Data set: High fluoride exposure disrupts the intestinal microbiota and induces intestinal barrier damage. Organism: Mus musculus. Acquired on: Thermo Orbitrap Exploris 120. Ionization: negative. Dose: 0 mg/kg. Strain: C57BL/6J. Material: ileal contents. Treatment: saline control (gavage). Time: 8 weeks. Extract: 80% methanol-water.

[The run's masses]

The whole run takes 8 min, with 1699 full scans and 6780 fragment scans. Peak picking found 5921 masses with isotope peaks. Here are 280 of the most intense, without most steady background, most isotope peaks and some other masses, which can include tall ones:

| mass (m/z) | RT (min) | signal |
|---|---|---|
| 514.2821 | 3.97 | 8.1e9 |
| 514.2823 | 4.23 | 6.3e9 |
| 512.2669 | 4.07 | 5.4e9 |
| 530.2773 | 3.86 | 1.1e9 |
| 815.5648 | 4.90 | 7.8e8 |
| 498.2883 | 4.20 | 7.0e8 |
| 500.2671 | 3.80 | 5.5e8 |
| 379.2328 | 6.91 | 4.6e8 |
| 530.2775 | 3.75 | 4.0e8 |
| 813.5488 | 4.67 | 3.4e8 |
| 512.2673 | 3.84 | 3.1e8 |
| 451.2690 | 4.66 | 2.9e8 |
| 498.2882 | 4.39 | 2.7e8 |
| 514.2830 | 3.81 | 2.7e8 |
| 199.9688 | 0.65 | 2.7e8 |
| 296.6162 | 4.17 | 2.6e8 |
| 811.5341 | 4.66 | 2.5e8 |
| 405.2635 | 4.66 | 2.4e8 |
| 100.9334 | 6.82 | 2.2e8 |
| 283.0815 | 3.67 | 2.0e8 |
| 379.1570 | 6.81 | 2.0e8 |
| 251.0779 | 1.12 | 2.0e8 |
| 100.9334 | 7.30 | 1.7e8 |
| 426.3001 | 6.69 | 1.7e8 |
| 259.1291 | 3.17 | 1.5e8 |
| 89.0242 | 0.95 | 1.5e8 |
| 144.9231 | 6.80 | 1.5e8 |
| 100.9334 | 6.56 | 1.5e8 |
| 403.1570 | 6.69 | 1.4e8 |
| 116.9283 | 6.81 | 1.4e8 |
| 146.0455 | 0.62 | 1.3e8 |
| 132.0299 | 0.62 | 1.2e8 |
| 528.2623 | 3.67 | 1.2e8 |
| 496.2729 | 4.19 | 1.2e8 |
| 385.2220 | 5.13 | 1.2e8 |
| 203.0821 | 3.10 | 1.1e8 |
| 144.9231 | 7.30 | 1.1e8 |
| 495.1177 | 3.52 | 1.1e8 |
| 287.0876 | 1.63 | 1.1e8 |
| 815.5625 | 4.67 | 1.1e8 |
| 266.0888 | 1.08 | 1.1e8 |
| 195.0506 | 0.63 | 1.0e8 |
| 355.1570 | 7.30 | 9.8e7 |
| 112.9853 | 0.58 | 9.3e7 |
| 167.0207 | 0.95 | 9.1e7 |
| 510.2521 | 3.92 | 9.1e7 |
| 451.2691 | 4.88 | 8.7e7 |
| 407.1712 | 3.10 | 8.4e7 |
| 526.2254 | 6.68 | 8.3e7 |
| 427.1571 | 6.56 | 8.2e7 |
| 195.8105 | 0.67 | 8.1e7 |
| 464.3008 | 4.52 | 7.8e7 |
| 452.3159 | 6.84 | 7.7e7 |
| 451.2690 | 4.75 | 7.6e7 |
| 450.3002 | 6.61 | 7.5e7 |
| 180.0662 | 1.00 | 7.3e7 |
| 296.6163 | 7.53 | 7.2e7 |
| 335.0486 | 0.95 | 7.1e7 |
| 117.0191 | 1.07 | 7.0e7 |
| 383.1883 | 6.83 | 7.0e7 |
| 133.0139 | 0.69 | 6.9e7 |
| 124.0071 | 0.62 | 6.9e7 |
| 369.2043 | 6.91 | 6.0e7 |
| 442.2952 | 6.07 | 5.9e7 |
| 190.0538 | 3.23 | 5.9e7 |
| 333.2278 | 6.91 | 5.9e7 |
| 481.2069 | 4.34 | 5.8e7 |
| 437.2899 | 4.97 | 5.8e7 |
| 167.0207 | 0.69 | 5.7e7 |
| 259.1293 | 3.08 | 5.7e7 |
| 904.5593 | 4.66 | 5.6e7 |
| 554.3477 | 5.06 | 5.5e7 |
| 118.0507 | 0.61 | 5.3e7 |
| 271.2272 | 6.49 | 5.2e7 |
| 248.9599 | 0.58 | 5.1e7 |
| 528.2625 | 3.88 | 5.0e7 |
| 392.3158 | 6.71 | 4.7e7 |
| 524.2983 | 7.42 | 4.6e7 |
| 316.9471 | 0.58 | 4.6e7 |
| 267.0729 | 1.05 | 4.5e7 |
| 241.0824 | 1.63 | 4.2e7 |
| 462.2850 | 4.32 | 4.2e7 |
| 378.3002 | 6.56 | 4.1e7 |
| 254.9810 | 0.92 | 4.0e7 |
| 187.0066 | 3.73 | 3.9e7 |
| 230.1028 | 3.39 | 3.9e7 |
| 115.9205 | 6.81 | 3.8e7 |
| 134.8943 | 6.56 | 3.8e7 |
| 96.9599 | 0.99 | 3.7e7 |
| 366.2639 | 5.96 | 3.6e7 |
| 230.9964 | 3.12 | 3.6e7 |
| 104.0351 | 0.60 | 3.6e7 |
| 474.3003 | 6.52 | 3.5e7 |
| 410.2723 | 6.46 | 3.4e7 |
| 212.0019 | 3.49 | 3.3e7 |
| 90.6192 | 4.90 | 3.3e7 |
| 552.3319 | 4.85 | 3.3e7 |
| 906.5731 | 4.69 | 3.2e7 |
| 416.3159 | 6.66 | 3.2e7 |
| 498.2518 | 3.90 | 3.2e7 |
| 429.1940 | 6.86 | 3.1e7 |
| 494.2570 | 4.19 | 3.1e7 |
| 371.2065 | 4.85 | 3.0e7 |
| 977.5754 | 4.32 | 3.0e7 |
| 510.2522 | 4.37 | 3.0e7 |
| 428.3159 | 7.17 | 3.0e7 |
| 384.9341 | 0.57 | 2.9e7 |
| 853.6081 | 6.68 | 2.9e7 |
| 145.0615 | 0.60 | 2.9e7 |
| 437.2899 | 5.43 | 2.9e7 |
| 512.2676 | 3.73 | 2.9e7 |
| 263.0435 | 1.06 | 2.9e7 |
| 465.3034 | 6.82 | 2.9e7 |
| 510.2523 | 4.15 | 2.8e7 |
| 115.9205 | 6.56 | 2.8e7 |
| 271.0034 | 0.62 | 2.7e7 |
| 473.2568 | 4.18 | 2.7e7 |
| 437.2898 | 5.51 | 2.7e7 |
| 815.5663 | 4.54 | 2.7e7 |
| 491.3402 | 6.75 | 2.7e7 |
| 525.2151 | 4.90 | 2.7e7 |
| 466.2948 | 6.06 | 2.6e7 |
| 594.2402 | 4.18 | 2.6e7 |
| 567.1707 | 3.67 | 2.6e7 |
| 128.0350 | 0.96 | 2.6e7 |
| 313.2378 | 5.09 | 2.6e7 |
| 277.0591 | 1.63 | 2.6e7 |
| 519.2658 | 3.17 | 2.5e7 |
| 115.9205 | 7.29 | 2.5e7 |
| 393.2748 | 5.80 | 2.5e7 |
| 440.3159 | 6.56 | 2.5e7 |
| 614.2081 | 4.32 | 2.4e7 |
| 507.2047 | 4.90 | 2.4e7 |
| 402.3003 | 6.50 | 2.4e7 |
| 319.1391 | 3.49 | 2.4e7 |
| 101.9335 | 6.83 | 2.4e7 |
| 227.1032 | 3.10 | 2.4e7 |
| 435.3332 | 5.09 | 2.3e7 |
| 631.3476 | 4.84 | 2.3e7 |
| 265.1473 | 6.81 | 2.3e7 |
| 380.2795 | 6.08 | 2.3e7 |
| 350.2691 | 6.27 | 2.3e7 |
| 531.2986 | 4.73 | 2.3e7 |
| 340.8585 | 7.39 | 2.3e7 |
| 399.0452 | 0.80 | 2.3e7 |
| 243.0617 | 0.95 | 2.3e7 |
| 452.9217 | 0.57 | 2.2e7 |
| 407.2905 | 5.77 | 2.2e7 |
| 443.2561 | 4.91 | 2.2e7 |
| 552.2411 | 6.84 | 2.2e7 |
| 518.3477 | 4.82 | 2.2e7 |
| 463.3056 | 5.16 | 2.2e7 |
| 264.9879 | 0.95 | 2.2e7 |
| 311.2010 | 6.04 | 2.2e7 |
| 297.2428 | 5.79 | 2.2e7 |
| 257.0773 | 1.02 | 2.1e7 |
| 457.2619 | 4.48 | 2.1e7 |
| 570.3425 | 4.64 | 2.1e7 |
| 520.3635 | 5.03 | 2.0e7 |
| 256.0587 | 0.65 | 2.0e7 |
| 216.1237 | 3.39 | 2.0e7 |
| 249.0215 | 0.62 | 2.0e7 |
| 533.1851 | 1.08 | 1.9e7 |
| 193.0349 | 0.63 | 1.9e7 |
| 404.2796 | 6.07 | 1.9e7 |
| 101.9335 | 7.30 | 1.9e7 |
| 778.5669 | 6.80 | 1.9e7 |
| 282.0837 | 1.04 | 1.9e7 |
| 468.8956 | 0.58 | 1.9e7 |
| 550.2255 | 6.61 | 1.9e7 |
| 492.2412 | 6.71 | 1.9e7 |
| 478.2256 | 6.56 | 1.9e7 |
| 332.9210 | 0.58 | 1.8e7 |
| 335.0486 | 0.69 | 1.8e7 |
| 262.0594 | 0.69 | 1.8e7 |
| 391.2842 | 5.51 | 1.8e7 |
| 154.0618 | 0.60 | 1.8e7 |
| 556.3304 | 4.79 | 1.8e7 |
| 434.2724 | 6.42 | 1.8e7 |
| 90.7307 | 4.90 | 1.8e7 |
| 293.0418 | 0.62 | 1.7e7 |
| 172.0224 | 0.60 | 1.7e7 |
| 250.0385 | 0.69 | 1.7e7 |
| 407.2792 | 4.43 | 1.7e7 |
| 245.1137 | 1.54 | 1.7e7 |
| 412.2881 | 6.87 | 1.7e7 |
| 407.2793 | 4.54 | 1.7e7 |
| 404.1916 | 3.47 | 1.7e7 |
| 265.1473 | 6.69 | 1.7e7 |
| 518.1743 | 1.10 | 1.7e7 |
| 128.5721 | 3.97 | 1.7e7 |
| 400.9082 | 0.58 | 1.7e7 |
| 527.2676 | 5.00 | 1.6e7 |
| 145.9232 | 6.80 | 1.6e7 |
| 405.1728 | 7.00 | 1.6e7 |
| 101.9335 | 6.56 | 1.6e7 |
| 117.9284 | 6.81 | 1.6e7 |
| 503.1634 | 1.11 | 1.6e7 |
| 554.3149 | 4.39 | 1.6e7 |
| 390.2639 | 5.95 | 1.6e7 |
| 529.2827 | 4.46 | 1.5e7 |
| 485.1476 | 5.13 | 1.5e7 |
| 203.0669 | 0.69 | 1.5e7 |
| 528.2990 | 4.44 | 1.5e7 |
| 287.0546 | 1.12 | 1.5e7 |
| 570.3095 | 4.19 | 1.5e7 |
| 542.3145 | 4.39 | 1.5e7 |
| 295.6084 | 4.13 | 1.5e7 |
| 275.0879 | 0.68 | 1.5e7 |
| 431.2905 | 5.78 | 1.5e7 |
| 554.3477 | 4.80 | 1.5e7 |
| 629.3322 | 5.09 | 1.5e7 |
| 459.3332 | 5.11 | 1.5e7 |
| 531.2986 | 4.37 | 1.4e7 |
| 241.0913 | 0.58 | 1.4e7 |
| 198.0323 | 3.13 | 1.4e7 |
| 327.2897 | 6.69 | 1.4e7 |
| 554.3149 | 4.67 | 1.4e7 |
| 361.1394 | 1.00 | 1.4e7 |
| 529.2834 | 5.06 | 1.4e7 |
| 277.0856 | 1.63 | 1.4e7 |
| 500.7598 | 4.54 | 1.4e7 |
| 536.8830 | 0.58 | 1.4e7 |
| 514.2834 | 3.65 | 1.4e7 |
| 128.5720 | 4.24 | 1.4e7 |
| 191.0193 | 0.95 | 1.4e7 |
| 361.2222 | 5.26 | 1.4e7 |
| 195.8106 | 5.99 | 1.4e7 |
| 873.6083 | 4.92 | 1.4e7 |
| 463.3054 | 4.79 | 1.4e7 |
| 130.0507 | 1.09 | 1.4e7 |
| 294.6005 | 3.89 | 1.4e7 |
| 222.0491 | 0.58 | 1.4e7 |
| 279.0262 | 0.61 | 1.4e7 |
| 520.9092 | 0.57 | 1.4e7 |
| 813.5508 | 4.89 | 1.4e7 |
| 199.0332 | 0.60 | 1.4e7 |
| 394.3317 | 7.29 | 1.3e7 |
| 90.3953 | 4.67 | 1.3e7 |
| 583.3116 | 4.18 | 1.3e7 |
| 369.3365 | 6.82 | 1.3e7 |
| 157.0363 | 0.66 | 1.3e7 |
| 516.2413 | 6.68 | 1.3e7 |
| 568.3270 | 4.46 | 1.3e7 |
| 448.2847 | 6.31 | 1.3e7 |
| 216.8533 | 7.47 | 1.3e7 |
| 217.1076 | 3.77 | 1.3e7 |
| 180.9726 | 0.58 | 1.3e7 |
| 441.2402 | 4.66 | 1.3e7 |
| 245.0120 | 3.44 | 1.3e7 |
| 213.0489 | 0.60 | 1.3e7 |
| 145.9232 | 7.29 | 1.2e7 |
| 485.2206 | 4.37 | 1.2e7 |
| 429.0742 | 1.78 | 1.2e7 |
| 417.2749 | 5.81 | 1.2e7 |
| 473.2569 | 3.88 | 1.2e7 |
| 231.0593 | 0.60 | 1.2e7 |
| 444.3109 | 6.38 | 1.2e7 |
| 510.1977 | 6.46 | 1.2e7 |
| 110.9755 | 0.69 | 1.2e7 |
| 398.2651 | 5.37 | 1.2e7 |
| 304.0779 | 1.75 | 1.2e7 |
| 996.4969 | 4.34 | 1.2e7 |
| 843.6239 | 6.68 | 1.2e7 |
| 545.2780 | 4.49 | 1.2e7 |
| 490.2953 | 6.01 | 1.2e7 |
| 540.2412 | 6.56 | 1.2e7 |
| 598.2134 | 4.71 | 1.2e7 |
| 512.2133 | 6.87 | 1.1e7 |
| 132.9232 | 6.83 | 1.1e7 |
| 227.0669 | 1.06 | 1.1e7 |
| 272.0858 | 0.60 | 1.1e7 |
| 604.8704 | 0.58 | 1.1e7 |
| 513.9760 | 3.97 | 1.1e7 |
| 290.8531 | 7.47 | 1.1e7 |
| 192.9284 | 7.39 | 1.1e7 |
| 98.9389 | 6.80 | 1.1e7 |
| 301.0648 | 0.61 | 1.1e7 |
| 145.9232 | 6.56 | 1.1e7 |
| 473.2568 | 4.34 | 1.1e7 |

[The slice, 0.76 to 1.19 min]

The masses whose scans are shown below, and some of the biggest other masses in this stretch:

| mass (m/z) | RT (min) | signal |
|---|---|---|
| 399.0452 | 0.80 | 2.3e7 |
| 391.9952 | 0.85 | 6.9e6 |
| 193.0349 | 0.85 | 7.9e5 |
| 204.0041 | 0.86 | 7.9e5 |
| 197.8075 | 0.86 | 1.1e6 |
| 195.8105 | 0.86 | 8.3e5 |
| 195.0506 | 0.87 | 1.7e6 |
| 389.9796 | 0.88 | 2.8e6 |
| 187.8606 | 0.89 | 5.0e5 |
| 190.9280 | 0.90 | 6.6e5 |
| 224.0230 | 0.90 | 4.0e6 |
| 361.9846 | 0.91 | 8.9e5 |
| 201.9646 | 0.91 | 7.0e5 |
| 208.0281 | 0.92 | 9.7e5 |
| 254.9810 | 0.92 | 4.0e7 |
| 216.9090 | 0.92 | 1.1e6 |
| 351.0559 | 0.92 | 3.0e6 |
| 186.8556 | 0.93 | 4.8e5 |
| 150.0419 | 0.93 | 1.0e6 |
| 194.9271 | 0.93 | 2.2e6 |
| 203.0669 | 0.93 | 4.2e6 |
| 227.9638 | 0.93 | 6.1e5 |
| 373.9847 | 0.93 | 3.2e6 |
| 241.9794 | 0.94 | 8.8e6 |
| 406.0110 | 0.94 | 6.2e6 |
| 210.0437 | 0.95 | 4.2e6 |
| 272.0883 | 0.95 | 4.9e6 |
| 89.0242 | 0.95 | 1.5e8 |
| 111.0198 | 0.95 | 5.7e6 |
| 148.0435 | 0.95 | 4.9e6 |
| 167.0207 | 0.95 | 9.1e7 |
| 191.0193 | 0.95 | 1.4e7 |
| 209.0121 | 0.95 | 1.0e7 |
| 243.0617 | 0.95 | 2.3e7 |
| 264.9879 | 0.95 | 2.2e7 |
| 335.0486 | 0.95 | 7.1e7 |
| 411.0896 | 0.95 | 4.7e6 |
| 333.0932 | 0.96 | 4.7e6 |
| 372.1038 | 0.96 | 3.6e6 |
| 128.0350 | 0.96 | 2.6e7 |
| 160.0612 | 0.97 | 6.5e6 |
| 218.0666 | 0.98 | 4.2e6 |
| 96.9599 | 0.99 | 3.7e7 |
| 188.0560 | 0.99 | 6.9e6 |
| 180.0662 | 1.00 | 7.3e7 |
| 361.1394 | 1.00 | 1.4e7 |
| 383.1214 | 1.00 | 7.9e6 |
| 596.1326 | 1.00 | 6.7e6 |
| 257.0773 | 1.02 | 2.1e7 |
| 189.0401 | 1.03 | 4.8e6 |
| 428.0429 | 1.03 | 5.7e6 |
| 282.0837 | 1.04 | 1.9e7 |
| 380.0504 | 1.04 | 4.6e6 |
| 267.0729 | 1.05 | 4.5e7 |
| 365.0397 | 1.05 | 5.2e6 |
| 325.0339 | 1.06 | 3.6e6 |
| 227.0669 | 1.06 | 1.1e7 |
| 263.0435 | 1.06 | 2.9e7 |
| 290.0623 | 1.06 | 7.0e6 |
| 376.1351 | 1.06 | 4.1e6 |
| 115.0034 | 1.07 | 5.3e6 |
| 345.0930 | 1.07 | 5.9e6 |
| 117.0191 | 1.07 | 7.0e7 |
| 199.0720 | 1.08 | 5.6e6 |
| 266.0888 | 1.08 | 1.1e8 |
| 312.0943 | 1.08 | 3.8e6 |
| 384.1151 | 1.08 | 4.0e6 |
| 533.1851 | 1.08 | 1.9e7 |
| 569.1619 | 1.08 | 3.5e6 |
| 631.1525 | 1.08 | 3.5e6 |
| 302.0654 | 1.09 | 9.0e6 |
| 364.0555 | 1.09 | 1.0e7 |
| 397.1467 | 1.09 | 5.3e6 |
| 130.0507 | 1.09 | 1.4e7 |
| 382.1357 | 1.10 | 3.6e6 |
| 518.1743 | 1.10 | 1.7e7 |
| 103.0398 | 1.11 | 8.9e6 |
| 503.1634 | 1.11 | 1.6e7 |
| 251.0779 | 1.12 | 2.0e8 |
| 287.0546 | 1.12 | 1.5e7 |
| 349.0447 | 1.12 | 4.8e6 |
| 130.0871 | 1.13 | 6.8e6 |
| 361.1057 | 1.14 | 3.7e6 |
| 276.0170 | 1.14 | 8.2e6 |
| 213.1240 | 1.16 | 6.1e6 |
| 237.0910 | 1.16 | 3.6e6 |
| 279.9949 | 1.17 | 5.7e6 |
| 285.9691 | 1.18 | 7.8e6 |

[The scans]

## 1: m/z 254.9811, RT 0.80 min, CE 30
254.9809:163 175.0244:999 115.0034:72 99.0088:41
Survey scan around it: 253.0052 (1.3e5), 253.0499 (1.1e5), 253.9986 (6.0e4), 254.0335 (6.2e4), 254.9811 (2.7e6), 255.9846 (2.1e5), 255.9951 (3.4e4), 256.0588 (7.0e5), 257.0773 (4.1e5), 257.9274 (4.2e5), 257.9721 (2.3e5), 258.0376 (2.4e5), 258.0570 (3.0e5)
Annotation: C6H7O9S-; most likely C6H8O9S as [M-H]-. No structure assigned.
Ranked candidates for C6H8O9S [M-H]-: ascorbic acid 2-sulfate, O=C1OC(C(O)CO)C(O)=C1OS(=O)(=O)O, p=26%; Ascorbic acid 3-sulfate, O=C1OC(C(O)CO)C(OS(=O)(=O)O)=C1O, p=8%; not listed, p=66%
Fragment ions: 99.0088 C4H3O3-; 115.0034 C4H3O4-; 175.0244 C6H7O6-; 254.9809 C6H7O9S- precursor

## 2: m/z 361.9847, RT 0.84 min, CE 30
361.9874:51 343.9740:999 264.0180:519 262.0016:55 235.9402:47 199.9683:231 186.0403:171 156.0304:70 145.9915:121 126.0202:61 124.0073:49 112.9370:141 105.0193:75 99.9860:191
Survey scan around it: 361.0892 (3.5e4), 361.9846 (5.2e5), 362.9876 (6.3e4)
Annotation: Ranked ion formulas (unconfirmed): C11H9ClN3O7S- 0.50. Neutral losses: H2O to 343.9740.

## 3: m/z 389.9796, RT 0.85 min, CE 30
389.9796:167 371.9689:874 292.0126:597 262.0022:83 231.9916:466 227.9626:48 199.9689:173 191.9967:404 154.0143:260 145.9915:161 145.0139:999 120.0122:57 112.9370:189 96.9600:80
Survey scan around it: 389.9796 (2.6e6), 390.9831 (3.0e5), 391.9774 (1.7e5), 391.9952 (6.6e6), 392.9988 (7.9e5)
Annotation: Tentative composition C9H12NO12S2-.
Fragment ions: 96.9600 HO4S-; 112.9370 HO3S2-; 120.0122 C3H6NO2S-; 145.9915 C4H4NO3S-; 154.0143 C6H4NO4-; 191.9967 C5H6NO5S-; 231.9916 C7H6NO6S-; 262.0022 C8H8NO7S-; 292.0126 C9H10NO8S-; 371.9689 C9H10NO11S2-; 389.9796 C9H12NO12S2- precursor

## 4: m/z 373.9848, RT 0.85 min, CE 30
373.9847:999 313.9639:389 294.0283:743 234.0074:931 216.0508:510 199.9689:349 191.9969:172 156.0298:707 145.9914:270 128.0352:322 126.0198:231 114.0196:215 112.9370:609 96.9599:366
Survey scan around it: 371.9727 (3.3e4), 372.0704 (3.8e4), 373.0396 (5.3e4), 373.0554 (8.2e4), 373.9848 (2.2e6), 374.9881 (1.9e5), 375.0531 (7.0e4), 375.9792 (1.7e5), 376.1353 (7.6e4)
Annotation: Ranked ion formulas (unconfirmed): C9H12NO11S2- 0.51. Top candidate: [M-H]- of C9H13NO11S2. Under C9H12NO11S2-: fragments: 313.9639 C7H8NO9S2-, 294.0283 C9H12NO8S-, 234.0074 C7H8NO6S-, 216.0508 C8H10NO6-, 191.9969 C5H6NO5S-, 156.0298 C6H6NO4-, 145.9914 C4H4NO3S-, 128.0352 C5H6NO3-, 126.0198 C5H4NO3-, 114.0196 C4H4NO3-, 112.9370 HO3S2-, 96.9599 HO4S-. Neutral losses: C2H4O2 to 313.9639, SO3 to 294.0283.

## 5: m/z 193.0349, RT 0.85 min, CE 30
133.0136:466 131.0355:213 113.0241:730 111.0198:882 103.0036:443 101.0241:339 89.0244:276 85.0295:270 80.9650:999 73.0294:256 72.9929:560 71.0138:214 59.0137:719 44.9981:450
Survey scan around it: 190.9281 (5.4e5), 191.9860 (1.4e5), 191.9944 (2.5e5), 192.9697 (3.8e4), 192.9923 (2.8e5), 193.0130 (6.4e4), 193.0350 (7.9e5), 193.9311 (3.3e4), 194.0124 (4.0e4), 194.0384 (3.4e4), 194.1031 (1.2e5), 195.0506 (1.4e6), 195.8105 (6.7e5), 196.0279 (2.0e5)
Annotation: Ion formula C6H9O7-; adduct and structure open.
Fragment ions: 44.9981 CHO2-; 59.0137 C2H3O2-; 71.0138 C3H3O2-; 72.9929 C2HO3-; 73.0294 C3H5O2-; 85.0295 C4H5O2-; 89.0244 C3H5O3-; 101.0241 C4H5O3-; 103.0036 C3H3O4-; 113.0241 C5H5O3-; 131.0355 C5H7O4-; 133.0136 C4H5O5-

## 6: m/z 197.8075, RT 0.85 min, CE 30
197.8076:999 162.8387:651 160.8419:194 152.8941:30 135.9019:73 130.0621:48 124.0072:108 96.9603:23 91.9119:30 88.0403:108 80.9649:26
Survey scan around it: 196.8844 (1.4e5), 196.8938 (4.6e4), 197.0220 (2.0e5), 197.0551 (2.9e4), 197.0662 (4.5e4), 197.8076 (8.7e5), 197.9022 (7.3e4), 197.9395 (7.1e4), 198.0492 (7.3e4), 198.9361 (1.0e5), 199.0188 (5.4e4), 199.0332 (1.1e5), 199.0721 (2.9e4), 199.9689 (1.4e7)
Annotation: Likely inorganic or metal-containing ion.

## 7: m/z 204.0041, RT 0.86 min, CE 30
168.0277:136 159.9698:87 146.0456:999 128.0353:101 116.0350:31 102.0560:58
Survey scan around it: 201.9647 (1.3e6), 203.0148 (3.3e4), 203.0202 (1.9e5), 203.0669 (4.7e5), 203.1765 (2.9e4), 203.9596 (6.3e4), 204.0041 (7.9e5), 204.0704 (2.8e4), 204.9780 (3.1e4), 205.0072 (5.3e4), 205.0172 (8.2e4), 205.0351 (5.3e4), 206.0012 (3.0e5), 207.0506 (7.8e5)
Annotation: Neutral losses: HCl to 168.0277.

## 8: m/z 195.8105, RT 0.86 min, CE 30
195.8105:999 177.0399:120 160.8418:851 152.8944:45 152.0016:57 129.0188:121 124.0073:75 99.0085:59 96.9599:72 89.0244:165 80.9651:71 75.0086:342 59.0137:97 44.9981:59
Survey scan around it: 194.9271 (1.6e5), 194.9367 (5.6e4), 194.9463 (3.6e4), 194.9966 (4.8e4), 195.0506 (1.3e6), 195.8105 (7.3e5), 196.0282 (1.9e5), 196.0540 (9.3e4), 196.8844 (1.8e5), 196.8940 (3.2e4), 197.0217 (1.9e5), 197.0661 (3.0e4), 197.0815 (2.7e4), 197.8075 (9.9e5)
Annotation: Likely inorganic or metal-containing ion. This scan alone may not settle the call. The spectrum may be mixed.

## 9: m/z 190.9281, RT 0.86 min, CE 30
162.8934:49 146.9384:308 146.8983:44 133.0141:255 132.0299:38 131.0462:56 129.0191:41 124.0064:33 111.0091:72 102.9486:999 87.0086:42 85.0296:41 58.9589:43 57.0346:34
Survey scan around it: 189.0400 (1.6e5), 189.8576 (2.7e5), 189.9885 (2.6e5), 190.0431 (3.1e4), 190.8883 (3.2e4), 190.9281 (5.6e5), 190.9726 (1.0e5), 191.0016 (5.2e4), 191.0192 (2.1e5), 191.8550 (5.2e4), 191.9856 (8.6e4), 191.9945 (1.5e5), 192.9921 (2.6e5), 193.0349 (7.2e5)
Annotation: Likely inorganic or metal-containing ion. This scan alone may not settle the call.

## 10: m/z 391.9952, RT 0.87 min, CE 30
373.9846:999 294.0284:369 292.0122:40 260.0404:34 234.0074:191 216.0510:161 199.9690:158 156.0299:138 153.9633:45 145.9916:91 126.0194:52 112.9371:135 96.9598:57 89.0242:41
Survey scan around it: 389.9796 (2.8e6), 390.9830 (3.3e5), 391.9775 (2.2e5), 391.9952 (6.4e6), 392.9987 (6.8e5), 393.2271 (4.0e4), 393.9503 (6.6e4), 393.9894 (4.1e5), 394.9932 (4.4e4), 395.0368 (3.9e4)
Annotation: Tentative composition C9H14NO12S2-.
Fragment ions: 89.0242 C3H5O3-; 96.9598 HO4S-; 112.9371 HO3S2-; 126.0194 C5H4NO3-; 145.9916 C4H4NO3S-; 156.0299 C6H6NO4-; 216.0510 C8H10NO6-; 234.0074 C7H8NO6S-; 292.0122 C9H10NO8S-; 294.0284 C9H12NO8S-; 373.9846 C9H12NO11S2-

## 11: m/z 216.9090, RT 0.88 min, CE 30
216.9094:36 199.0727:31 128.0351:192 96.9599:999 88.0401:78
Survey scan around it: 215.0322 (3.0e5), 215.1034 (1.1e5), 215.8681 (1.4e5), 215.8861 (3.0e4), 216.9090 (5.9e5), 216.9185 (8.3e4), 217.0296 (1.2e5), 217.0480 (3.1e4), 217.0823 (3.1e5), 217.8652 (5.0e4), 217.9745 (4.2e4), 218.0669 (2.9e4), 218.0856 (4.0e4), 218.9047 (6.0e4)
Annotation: Likely inorganic or metal-containing ion.

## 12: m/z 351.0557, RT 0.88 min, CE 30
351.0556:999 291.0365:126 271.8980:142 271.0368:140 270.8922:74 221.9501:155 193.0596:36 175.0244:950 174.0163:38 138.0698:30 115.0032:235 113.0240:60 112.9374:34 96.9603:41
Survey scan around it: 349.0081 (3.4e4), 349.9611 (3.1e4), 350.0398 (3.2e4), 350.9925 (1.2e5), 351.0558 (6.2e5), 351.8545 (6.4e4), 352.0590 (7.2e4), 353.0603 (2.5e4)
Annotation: Ion formula C12H15O12-; adduct and structure open.
Fragment ions: 113.0240 C5H5O3-; 115.0032 C4H3O4-; 175.0244 C6H7O6-; 351.0556 C12H15O12- precursor

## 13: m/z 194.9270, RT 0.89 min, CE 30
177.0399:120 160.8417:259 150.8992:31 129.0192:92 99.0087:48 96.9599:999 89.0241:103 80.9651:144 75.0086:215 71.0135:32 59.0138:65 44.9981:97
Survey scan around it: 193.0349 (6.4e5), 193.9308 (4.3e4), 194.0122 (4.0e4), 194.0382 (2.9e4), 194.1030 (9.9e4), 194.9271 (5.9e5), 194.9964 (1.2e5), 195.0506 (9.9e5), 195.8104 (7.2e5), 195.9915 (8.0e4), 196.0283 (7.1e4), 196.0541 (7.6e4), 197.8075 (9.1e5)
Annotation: Likely inorganic or metal-containing ion. This scan alone may not settle the call. The spectrum may be mixed.

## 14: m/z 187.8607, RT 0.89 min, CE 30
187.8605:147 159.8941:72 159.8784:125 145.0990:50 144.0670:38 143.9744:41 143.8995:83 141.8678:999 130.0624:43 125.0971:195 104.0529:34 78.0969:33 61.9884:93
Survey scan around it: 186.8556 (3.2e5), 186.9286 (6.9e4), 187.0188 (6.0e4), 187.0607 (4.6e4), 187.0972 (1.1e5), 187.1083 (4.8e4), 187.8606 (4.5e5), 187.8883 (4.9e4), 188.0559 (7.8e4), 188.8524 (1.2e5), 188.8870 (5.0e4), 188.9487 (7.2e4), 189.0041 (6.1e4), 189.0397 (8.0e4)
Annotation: Likely inorganic or metal-containing ion.

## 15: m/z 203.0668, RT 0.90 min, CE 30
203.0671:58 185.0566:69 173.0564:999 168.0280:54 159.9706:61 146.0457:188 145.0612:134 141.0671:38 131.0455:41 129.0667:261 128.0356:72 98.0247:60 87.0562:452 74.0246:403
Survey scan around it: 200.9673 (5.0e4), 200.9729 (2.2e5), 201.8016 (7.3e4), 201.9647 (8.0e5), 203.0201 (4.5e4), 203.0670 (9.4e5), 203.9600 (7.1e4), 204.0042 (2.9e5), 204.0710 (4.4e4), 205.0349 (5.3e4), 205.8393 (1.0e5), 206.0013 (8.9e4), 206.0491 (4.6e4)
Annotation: Tentatively 2-[[(2S)-2-acetamido-3-hydroxypropanoyl]amino]acetic acid, CC(=O)NC(CO)C(=O)NCC(=O)O or a related isomer (C7H12N2O5, [M-H]-). Class: Carboxylic acids and derivatives.
Fragment ions: 74.0246 C2H4NO2-; 87.0562 C3H7N2O-; 98.0247 C4H4NO2-; 128.0356 C5H6NO3-; 129.0667 C5H9N2O2-; 131.0455 C4H7N2O3-; 145.0612 C5H9N2O3-; 146.0457 C5H8NO4-; 173.0564 C6H9N2O4-; 185.0566 C7H9N2O4-; 203.0671 C7H11N2O5- precursor

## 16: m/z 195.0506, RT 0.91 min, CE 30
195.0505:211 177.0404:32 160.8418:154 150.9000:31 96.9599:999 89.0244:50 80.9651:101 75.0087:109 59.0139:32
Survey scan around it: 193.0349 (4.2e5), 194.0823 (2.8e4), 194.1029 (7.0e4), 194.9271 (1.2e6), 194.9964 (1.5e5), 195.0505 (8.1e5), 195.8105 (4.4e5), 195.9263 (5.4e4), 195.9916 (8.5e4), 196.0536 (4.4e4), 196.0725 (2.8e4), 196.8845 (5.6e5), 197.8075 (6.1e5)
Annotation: Ion formula C6H11O7-; adduct and structure open. Much of the strong signal is not assigned to this ion. The spectrum may be mixed.

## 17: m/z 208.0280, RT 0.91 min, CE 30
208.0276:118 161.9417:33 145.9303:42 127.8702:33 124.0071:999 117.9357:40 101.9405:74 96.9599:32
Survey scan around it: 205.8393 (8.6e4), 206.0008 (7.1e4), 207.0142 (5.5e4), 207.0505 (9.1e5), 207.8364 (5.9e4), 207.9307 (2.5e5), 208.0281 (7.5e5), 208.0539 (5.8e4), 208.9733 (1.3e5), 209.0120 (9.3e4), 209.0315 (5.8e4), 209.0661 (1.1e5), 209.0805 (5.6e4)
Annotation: C6H10NO5S-; most likely C6H11NO5S as [M-H]-. No structure assigned.
Fragment ions: 124.0071 C2H6NO3S-; 208.0276 C6H10NO5S- precursor

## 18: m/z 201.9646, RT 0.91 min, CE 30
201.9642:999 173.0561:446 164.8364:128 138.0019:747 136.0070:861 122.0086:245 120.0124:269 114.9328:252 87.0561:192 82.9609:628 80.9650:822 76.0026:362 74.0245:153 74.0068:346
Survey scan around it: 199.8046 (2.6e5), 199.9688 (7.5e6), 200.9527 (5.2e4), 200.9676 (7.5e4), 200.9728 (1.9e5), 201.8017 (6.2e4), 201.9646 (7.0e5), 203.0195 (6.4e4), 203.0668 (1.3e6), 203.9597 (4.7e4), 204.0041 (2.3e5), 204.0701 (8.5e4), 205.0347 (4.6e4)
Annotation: Tentative composition C3H5FNO4S2-.
Fragment ions: 74.0068 C2H4NS-; 74.0245 C2H4NO2-; 80.9650 HO3S-; 82.9609 FO2S-; 114.9328 FO2S2-; 122.0086 C3H5FNOS-; 138.0019 C3H5FNO2S-; 201.9642 C3H5FNO4S2- precursor

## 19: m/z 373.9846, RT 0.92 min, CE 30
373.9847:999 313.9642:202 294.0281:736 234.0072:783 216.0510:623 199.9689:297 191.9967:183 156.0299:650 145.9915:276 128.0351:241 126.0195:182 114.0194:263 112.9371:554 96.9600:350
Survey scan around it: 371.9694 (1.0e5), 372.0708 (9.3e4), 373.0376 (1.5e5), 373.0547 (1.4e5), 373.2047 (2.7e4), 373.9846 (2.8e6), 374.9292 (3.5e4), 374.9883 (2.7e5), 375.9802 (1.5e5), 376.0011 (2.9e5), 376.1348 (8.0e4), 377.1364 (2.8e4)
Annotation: Ranked ion formulas (unconfirmed): C9H12NO11S2- 0.25. Neutral losses: C2H4O2 to 313.9642, SO3 to 294.0281.

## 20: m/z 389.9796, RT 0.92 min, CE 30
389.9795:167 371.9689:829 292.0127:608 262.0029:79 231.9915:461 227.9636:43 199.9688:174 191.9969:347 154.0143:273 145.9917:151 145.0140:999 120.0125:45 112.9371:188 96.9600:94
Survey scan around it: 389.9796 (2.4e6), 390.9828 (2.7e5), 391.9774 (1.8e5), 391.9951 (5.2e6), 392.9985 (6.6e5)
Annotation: Tentative composition C9H12NO12S2-.
Fragment ions: 96.9600 HO4S-; 112.9371 HO3S2-; 120.0125 C3H6NO2S-; 145.9917 C4H4NO3S-; 154.0143 C6H4NO4-; 191.9969 C5H6NO5S-; 231.9915 C7H6NO6S-; 262.0029 C8H8NO7S-; 292.0127 C9H10NO8S-; 371.9689 C9H10NO11S2-; 389.9795 C9H12NO12S2- precursor

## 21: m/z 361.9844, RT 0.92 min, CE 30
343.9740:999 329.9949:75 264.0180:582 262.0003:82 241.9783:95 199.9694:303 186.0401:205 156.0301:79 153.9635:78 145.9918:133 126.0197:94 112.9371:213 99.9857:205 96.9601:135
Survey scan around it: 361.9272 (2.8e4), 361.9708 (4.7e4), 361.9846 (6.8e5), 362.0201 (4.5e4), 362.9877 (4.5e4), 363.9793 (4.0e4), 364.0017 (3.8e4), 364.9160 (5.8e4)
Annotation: Ranked ion formulas (unconfirmed): C10H9N3O8PS- 0.59. Top candidate: [M-H]- of C10H10N3O8PS. Under C10H9N3O8PS-: peaks explained: 343.9740 C10H7N3O7PS-, 264.0180 C10H7N3O4P-, 241.9783 C7H5N3O3PS-, 186.0401 C7H8NO5-, 156.0301 C6H6NO4-, 126.0197 C5H4NO3-, 99.9857 C3H2NOS-, 96.9601 HO4S-. Neutral losses: H2O to 343.9740.

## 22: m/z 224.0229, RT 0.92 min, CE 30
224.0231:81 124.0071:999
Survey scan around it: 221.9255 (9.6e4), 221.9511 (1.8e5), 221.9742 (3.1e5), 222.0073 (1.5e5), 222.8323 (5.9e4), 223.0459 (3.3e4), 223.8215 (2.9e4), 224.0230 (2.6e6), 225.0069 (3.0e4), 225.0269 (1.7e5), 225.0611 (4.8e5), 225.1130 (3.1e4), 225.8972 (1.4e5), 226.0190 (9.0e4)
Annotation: C6H10NO6S-; most likely C6H11NO6S as [M-H]-. No structure assigned.
Ranked candidates for C6H11NO6S [M-H]-: succinoyltaurine, O=C(O)CCC(=O)NCCS(=O)(=O)O, p=7%; O=CC(O)CC(=O)NCCS(=O)(=O)O (in silico), p=7%; not listed, p=86%
Fragment ions: 124.0071 C2H6NO3S-; 224.0231 C6H10NO6S- precursor

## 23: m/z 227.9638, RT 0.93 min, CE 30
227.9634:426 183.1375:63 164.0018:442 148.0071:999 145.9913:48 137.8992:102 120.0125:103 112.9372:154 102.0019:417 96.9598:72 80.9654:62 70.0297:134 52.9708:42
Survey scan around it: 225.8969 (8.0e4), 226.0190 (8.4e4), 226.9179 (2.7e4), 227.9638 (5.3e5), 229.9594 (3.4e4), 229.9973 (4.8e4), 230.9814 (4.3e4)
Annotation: C4H6NO6S2-; most likely C4H7NO6S2 as [M-H]-. No structure assigned.
Ranked candidates for C4H7NO6S2 [M-H]-: O=CNC(CSS(=O)(=O)O)C(=O)O (in silico), p=13%; not listed, p=87%
Fragment ions: 70.0297 C3H4NO-; 80.9654 HO3S-; 96.9598 HO4S-; 102.0019 C3H4NOS-; 112.9372 HO3S2-; 120.0125 C3H6NO2S-; 145.9913 C4H4NO3S-; 148.0071 C4H6NO3S-; 164.0018 C4H6NO4S-; 227.9634 C4H6NO6S2- precursor

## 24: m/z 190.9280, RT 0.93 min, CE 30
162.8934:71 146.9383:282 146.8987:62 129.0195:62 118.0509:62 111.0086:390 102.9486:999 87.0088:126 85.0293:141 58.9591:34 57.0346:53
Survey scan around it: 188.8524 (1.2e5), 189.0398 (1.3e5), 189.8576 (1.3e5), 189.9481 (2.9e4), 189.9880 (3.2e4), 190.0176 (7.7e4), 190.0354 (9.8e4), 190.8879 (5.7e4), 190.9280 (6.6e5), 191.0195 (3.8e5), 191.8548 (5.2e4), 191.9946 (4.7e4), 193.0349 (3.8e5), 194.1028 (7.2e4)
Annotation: Likely inorganic or metal-containing ion.

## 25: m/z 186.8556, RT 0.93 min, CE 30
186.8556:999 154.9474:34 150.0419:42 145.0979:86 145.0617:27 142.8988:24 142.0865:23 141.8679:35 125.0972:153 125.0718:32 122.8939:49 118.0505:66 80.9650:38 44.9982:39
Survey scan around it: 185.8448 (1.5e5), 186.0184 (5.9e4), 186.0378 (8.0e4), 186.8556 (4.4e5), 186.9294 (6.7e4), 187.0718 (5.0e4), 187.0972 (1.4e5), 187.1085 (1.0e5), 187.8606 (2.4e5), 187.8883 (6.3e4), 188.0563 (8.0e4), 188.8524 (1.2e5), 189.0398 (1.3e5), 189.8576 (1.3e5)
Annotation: No annotation.

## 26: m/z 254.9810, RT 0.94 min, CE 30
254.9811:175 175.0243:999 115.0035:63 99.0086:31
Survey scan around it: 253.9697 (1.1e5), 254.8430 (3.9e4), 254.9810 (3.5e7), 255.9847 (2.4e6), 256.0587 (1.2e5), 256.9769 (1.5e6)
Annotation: C6H7O9S-; most likely C6H8O9S as [M-H]-. No structure assigned.
Ranked candidates for C6H8O9S [M-H]-: ascorbic acid 2-sulfate, O=C1OC(C(O)CO)C(O)=C1OS(=O)(=O)O, p=26%; Ascorbic acid 3-sulfate, O=C1OC(C(O)CO)C(OS(=O)(=O)O)=C1O, p=8%; not listed, p=66%
Fragment ions: 115.0035 C4H3O4-; 175.0243 C6H7O6-; 254.9811 C6H7O9S- precursor

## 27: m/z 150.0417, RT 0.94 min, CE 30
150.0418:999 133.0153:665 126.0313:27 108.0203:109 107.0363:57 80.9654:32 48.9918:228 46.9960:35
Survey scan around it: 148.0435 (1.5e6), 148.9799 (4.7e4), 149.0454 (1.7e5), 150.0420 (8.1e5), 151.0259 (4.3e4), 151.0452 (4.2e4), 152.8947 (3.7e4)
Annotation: Ion formula C5H4N5O-; adduct and structure open.
Fragment ions: 107.0363 C4H3N4-; 108.0203 C4H2N3O-; 150.0418 C5H4N5O- precursor

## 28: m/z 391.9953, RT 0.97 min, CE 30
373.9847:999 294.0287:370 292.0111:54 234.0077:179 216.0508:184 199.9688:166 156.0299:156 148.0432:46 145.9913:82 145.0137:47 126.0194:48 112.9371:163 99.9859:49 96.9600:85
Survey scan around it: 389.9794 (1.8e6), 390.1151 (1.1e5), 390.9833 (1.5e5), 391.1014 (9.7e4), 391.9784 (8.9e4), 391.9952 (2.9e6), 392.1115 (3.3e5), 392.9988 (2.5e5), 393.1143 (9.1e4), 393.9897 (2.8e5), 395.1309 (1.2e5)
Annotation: Tentative composition C9H14NO12S2-.
Fragment ions: 96.9600 HO4S-; 99.9859 C3H2NOS-; 112.9371 HO3S2-; 126.0194 C5H4NO3-; 145.0137 C5H5O5-; 145.9913 C4H4NO3S-; 148.0432 C5H10NO2S-; 156.0299 C6H6NO4-; 216.0508 C8H10NO6-; 234.0077 C7H8NO6S-; 294.0287 C9H12NO8S-; 373.9847 C9H12NO11S2-

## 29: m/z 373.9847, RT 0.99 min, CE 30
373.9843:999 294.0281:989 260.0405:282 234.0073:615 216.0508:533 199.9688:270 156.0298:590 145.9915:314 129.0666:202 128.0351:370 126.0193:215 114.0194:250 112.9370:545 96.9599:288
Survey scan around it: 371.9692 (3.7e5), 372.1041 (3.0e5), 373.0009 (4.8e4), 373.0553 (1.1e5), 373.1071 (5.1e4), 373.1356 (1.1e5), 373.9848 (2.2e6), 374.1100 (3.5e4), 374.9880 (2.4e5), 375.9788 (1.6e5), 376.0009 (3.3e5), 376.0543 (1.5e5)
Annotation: Ranked ion formulas (unconfirmed): C9H12NO11S2- 0.52. Under C9H12NO11S2-: assigned product ions: 294.0281 C9H12NO8S-, 260.0405 C9H10NO8-, 234.0073 C7H8NO6S-, 216.0508 C8H10NO6-, 156.0298 C6H6NO4-, 145.9915 C4H4NO3S-, 128.0351 C5H6NO3-, 126.0193 C5H4NO3-, 114.0194 C4H4NO3-, 112.9370 HO3S2-, 96.9599 HO4S-. Neutral losses: SO3 to 294.0281.

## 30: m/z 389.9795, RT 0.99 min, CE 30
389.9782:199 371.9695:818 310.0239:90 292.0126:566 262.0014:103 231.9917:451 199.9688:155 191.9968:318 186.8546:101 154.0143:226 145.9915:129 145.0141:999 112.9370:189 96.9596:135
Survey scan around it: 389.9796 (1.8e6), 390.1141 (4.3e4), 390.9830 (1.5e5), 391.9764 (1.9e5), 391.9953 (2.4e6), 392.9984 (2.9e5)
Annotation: Tentative composition C9H12NO12S2-.
Fragment ions: 96.9596 HO4S-; 112.9370 HO3S2-; 145.9915 C4H4NO3S-; 154.0143 C6H4NO4-; 191.9968 C5H6NO5S-; 231.9917 C7H6NO6S-; 262.0014 C8H8NO7S-; 292.0126 C9H10NO8S-; 310.0239 C9H12NO9S-; 371.9695 C9H10NO11S2-; 389.9782 C9H12NO12S2- precursor

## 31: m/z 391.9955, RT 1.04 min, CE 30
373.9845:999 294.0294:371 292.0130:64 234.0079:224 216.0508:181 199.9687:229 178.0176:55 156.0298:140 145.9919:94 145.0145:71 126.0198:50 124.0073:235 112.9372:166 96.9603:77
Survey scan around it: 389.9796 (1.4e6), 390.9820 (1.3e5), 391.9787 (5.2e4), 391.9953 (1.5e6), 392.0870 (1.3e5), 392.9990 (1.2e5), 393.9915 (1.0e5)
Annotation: Tentative composition C9H14NO12S2-.
Fragment ions: 96.9603 HO4S-; 112.9372 HO3S2-; 124.0073 C2H6NO3S-; 126.0198 C5H4NO3-; 145.9919 C4H4NO3S-; 156.0298 C6H6NO4-; 178.0176 C5H8NO4S-; 216.0508 C8H10NO6-; 234.0079 C7H8NO6S-; 292.0130 C9H10NO8S-; 373.9845 C9H12NO11S2-

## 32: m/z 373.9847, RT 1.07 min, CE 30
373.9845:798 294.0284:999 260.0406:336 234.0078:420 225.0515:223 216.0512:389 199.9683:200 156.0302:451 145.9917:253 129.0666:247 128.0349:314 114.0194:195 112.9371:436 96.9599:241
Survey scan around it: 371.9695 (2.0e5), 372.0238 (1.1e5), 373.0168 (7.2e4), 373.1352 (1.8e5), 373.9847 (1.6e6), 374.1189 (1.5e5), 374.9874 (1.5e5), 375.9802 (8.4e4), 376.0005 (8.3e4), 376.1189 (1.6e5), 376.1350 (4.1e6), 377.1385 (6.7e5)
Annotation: Ranked ion formulas (unconfirmed): C9H12NO11S2- 0.15. Neutral losses: SO3 to 294.0284.

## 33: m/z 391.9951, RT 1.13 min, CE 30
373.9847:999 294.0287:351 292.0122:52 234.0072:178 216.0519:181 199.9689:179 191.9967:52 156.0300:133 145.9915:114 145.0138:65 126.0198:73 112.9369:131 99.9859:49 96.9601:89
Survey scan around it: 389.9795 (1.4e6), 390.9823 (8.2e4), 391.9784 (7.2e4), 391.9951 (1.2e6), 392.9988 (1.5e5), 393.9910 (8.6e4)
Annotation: Tentative composition C9H14NO12S2-.
Fragment ions: 96.9601 HO4S-; 99.9859 C3H2NOS-; 112.9369 HO3S2-; 126.0198 C5H4NO3-; 145.9915 C4H4NO3S-; 156.0300 C6H6NO4-; 191.9967 C5H6NO5S-; 216.0519 C8H10NO6-; 234.0072 C7H8NO6S-; 292.0122 C9H10NO8S-; 294.0287 C9H12NO8S-; 373.9847 C9H12NO11S2-

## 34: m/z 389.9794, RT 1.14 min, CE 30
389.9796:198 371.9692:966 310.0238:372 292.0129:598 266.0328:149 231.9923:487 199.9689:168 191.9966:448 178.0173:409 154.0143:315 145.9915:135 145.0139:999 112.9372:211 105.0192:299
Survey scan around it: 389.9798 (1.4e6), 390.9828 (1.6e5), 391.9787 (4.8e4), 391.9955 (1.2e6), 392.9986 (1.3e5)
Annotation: Tentative composition C9H12NO12S2-. This scan alone may not settle the call.
Fragment ions: 105.0192 C3H5O4-; 112.9372 HO3S2-; 145.9915 C4H4NO3S-; 154.0143 C6H4NO4-; 178.0173 C5H8NO4S-; 191.9966 C5H6NO5S-; 231.9923 C7H6NO6S-; 266.0328 C8H12NO7S-; 292.0129 C9H10NO8S-; 310.0238 C9H12NO9S-; 371.9692 C9H10NO11S2-; 389.9796 C9H12NO12S2- precursor

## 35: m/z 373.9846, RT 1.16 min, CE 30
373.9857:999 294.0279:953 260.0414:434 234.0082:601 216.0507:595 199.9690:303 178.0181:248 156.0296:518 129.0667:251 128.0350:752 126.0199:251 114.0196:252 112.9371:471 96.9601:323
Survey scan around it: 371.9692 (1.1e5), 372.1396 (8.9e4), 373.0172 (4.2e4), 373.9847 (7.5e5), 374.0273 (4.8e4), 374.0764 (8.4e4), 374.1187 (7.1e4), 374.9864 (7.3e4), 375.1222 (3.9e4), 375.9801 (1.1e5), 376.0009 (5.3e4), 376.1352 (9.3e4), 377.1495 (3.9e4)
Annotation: Neutral losses: SO3 to 294.0279.

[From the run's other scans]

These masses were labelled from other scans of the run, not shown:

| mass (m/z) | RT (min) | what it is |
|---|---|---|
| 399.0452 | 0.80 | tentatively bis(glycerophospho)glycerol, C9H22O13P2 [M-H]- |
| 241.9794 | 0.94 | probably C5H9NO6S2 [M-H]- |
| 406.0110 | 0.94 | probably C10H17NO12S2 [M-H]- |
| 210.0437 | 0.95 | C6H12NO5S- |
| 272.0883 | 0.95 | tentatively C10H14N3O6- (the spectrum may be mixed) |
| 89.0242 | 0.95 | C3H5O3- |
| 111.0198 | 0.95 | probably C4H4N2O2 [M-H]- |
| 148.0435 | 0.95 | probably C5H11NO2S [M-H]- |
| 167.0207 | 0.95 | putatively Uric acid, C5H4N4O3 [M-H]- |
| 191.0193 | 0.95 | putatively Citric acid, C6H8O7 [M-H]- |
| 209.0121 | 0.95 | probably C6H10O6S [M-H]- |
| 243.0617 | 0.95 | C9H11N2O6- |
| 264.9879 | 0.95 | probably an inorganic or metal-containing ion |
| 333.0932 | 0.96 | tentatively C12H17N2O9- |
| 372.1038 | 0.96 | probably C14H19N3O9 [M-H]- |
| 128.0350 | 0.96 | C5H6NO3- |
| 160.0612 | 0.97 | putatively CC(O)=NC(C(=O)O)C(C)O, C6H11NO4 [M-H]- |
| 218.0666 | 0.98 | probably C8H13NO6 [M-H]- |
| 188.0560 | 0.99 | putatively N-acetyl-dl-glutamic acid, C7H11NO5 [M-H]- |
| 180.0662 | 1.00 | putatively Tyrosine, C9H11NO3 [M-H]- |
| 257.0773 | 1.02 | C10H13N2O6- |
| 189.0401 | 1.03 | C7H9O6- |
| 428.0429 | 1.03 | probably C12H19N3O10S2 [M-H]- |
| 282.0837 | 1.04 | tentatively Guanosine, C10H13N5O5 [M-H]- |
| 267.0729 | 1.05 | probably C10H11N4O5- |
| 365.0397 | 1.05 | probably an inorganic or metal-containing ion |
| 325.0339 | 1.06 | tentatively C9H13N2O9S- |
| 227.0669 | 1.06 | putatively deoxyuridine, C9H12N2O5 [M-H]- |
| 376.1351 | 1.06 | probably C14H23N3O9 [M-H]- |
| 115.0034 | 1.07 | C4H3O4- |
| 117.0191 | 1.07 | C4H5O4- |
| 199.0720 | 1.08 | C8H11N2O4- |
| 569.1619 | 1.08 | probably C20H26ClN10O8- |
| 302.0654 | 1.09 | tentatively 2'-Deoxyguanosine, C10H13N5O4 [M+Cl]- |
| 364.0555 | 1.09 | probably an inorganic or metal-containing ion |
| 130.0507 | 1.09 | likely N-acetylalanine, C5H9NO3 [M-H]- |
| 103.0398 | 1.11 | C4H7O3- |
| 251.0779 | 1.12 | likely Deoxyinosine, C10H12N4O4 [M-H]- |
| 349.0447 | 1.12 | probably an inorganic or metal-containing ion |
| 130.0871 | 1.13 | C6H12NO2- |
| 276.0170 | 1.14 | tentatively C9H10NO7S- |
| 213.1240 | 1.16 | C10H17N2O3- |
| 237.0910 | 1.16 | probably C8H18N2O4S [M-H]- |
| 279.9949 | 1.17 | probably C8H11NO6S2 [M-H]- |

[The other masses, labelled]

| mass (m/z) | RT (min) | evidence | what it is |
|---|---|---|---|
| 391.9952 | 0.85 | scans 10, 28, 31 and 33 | tentatively C9H14NO12S2- |
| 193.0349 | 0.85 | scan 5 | C6H9O7- |
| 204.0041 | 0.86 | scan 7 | unknown |
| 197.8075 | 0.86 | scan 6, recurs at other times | probably an inorganic or metal-containing ion (perhaps background, or a peak's tail) |
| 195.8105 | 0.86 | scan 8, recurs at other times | probably an inorganic or metal-containing ion (perhaps background, or a peak's tail) |
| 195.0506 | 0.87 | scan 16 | probably C6H11O7- (the spectrum may be mixed) |
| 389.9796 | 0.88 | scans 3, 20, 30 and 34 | tentatively C9H12NO12S2- |
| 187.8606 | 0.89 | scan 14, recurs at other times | probably an inorganic or metal-containing ion (perhaps background, or a peak's tail) |
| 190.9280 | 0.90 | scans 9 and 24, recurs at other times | probably an inorganic or metal-containing ion (perhaps background, or a peak's tail) |
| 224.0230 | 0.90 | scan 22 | probably C6H11NO6S [M-H]- |
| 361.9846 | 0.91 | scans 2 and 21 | unknown |
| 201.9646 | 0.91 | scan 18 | tentatively C3H5FNO4S2- |
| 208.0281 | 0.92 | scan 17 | probably C6H11NO5S [M-H]- |
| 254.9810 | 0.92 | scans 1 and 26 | probably C6H8O9S [M-H]- |
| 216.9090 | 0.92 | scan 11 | probably an inorganic or metal-containing ion |
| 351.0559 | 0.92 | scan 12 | C12H15O12- |
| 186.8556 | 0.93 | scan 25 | unknown |
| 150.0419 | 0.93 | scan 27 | C5H4N5O- |
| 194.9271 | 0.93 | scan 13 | probably an inorganic or metal-containing ion |
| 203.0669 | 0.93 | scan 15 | tentatively 2-[[(2S)-2-acetamido-3-hydroxypropanoyl]amino]acetic acid or an isomer, C7H12N2O5 [M-H]- |
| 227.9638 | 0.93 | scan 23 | probably C4H7NO6S2 [M-H]- |
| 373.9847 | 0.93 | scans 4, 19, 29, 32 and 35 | unknown |
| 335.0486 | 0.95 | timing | probably [2M-H]- of the molecule that gives 167.0207 (putatively Uric acid) |
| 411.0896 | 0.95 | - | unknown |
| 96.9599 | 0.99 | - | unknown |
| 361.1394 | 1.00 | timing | probably [2M-H]- of the molecule that gives 180.0662 (putatively Tyrosine) |
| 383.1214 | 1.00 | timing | probably [2M+Na-2H]- of the molecule that gives 180.0662 (putatively Tyrosine) |
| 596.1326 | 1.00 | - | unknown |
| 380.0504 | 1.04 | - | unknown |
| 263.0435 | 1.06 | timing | probably [M+Cl]- of the molecule that gives 227.0669 (putatively deoxyuridine) |
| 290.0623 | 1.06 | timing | probably [M+NO3]- of the molecule that gives 227.0669 (putatively deoxyuridine) |
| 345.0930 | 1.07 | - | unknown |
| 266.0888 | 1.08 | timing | probably [M-H]- of the molecule that gives 302.0654 (tentatively 2'-Deoxyguanosine) |
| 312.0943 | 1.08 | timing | probably [M+HCOO]- of the molecule that gives 302.0654 (tentatively 2'-Deoxyguanosine) |
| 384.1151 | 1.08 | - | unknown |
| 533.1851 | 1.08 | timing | probably [2M-H]- of the molecule that gives 302.0654 (tentatively 2'-Deoxyguanosine) |
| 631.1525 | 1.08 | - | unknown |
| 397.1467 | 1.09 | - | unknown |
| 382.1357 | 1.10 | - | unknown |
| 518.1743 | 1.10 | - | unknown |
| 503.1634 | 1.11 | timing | probably [2M-H]- of the molecule that gives 251.0779 (likely Deoxyinosine) |
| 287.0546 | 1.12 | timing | probably [M+Cl]- of the molecule that gives 251.0779 (likely Deoxyinosine) |
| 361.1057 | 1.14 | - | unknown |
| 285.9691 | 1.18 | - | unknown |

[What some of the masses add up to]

- At 0.95 min, 2 masses probably come from one molecule, putatively Uric acid (C5H4N4O3): 167.0207 [M-H]- and 335.0486 [2M-H]-.
- At 1.00 min, 3 masses probably come from one molecule, putatively Tyrosine (C9H11NO3): 180.0662 [M-H]-, 361.1394 [2M-H]- and 383.1214 [2M+Na-2H]-.
- At 1.06 min, 3 masses probably come from one molecule, putatively deoxyuridine (C9H12N2O5): 227.0669 [M-H]-, 263.0435 [M+Cl]- and 290.0623 [M+NO3]-.
- At 1.09 min, 4 masses probably come from one molecule, tentatively 2'-Deoxyguanosine (C10H13N5O4): 302.0654 [M+Cl]-, 266.0888 [M-H]-, 312.0943 [M+HCOO]- and 533.1851 [2M-H]-.
- At 1.12 min, 3 masses probably come from one molecule, likely Deoxyinosine (C10H12N4O4): 251.0779 [M-H]-, 287.0546 [M+Cl]- and 503.1634 [2M-H]-.